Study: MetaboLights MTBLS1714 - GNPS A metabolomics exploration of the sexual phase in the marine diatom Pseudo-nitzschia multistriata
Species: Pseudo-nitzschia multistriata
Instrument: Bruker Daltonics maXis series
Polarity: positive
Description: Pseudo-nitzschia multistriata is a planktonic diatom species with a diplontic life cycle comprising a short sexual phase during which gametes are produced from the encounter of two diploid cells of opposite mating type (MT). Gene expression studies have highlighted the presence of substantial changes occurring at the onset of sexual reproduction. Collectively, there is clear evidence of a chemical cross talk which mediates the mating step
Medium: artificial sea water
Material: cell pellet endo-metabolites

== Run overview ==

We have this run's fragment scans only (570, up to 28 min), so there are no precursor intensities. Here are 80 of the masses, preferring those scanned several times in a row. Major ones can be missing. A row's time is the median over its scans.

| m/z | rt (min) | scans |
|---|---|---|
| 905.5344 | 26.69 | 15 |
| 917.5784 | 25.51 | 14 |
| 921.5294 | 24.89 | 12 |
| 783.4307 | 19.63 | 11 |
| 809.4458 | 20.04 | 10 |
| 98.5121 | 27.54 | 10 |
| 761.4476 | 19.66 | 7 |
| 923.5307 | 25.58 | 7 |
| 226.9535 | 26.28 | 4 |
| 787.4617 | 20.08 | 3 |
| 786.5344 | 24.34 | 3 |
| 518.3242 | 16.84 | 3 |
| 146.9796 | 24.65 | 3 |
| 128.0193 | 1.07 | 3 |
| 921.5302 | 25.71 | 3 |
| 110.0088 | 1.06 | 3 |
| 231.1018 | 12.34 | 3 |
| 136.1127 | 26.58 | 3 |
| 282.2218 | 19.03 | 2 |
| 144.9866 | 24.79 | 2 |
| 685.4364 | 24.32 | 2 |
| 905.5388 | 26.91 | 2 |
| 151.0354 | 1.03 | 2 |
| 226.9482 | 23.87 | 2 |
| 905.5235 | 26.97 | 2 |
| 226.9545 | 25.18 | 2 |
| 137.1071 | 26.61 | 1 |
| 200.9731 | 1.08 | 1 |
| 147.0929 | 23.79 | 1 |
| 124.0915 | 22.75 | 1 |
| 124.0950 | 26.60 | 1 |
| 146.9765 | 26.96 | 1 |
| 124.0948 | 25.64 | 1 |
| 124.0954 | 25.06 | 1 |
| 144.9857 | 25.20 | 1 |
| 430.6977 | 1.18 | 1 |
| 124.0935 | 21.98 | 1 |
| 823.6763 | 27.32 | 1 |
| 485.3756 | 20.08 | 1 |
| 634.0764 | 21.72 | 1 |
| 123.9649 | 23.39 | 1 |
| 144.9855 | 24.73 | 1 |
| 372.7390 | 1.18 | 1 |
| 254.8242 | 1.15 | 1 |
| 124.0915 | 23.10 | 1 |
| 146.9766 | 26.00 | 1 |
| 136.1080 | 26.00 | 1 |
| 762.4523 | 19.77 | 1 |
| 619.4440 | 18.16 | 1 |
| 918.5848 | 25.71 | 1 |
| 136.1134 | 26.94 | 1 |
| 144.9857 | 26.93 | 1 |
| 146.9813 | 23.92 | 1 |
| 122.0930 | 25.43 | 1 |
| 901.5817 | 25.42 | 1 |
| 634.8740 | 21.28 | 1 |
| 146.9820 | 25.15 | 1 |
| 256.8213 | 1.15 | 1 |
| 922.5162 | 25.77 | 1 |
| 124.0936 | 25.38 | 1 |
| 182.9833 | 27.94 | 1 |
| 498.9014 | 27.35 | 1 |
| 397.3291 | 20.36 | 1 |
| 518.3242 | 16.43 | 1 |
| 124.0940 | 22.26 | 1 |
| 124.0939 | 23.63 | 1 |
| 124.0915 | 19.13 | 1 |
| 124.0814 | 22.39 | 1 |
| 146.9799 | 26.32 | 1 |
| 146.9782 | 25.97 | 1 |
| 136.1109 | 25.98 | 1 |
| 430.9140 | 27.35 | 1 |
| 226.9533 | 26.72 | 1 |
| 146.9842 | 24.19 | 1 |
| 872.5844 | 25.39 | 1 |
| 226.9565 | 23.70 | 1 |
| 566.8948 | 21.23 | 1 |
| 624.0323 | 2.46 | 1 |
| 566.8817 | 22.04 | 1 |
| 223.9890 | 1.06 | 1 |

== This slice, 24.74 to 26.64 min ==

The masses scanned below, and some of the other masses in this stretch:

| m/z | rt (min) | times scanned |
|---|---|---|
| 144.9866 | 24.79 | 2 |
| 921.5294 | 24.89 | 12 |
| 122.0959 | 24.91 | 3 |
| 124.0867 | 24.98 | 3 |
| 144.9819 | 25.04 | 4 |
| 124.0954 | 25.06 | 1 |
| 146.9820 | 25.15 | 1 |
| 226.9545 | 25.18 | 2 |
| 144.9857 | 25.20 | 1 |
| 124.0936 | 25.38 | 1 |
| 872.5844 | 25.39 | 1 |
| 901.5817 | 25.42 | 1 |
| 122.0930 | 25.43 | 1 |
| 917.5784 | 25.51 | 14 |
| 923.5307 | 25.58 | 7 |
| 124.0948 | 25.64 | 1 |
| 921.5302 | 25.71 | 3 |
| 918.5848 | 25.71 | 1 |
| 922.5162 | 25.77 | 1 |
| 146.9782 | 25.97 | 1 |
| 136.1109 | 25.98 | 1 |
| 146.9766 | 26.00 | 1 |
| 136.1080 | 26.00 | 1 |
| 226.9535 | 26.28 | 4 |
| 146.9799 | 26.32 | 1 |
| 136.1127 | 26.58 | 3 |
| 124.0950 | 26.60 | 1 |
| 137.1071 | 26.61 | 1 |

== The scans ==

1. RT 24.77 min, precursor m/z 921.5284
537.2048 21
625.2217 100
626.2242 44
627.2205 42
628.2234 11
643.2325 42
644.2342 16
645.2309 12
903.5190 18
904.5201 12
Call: Losses from the precursor: H2O to 903.5190.

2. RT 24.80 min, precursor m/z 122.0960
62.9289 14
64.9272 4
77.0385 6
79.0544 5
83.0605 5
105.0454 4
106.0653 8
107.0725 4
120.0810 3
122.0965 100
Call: Losses from the precursor: C2H7N to 77.0385. Fragment formulas: 106.0653 C7H8N+, 77.0385 C6H5+. Likely formula C8H11N ([M+H]+, ion C8H12N+).

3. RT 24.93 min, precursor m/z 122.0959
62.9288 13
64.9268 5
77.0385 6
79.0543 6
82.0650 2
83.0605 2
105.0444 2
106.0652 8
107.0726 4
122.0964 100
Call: Losses from the precursor: C2H7N to 77.0385. Likely formula C8H11N ([M+H]+, ion C8H12N+). Confidence 0.94.
Possible structures for C8H11N [M+H]+ (probability): 2,4,6-Trimethylpyridine, Cc1cc(C)nc(C)c1: 21%; 2,3,6-trimethylpyridine, Cc1ccc(C)c(C)n1: 3%; something else: 76%

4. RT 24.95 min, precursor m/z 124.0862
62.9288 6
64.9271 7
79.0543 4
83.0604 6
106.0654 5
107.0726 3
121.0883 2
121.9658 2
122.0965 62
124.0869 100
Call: Fragments with one fitting formula: 83.0604 C4H7N2+, 79.0543 C6H7+.

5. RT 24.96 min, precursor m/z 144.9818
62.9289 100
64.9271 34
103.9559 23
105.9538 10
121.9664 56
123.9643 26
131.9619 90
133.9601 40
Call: Likely inorganic or metal-containing ion. Confidence 0.80.

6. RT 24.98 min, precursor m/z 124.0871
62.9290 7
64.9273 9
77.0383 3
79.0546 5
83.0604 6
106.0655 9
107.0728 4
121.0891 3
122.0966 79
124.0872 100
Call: Ion formula probably C6H10N3+.

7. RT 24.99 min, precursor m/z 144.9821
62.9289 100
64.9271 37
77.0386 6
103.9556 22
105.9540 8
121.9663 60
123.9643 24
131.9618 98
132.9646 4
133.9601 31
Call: Likely inorganic or metal-containing ion. Confidence 0.80.

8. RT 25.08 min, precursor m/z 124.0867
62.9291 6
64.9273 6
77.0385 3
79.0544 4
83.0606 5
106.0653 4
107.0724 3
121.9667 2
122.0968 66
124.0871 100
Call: Ion formula probably C6H10N3+. This spectrum alone may not be enough to confirm it.

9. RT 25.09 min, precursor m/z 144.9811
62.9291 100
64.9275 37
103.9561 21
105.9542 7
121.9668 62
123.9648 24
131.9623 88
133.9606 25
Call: Likely inorganic or metal-containing ion. Confidence 0.80.

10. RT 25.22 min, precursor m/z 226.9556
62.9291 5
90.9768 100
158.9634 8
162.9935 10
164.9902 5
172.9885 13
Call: Likely inorganic or metal-containing ion. Confidence 0.80.

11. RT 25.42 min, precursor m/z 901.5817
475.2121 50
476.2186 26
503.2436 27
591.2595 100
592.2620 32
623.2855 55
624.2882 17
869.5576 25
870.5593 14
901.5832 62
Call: Losses from the precursor: CH4O to 869.5576. Ion formula probably C56H77N4O6+. Confidence 0.53.
Possible structures for C56H76N4O6 [M+H]+ (probability): C=CC1=C(C)C2=NC1=CC1=NC(=CC3=C(C)C4=C(O)C(OC)(C(=O)OC)C(=C5NC(=C2)C(C)C5CCC(=O)OCC=C(C)CCCC(C)CCCC(C)CCCC(C)C)C4=N3)C(CC)=C1C: 8%; CCC1=C(C)C2=NC1=CC1=C(C)C3=C(O)C(C(=O)OC)C(=C4NC(=CC5=NC(=C2)C(C(C)=O)=C5C)C(C)C4CCC(=O)OCCC=C(C)CCCC(C)CCCC(C)CCCC(C)C)C3=N1: 5%; something else: 87%

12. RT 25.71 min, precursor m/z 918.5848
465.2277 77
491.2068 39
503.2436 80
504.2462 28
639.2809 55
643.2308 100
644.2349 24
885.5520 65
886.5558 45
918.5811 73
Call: Losses from the precursor: CH4O to 886.5558. Ion formula probably C56H77N4O7+. What was isolated is the M+1 isotope of that ion. Confidence 0.69.

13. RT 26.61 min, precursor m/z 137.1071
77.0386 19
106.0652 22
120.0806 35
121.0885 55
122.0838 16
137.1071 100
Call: Peaks explained: 120.0806 C8H10N+, 106.0652 C7H8N+, 77.0386 C6H5+. Likely formula C8H12N2 ([M+H]+, ion C8H13N2+). Confidence 0.92. Class: Benzene and substituted derivatives.

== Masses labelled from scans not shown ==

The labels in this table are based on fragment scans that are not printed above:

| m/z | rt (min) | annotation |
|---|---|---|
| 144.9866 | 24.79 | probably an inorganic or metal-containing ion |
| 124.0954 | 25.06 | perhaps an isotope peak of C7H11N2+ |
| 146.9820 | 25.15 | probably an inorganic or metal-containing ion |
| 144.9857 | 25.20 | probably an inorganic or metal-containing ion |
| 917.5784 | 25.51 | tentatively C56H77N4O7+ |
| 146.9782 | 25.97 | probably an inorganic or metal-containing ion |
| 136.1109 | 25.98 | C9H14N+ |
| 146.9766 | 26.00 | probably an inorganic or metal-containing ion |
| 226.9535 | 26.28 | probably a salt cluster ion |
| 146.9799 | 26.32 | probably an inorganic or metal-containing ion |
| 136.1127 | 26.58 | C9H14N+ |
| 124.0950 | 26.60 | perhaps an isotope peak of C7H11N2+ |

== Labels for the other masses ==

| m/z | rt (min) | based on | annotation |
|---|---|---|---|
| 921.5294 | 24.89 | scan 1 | unlabelled |
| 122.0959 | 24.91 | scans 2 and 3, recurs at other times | probably C8H11N [M+H]+ (perhaps background, or a peak's tail) |
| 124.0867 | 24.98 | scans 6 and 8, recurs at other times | tentatively C6H10N3+ (perhaps background, or a peak's tail) |
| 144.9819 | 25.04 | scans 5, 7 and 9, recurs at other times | probably an inorganic or metal-containing ion (perhaps background, or a peak's tail) |
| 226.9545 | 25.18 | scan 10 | probably an inorganic or metal-containing ion |
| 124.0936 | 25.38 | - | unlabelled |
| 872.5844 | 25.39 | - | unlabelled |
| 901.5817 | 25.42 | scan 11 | tentatively C56H77N4O6+ |
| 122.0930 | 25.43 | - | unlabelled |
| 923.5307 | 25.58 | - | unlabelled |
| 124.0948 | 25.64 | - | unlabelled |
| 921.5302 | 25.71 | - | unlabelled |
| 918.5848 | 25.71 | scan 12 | perhaps an isotope peak of C56H77N4O7+ |
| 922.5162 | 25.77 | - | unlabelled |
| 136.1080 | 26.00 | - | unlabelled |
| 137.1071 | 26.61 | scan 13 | probably C8H12N2 [M+H]+ |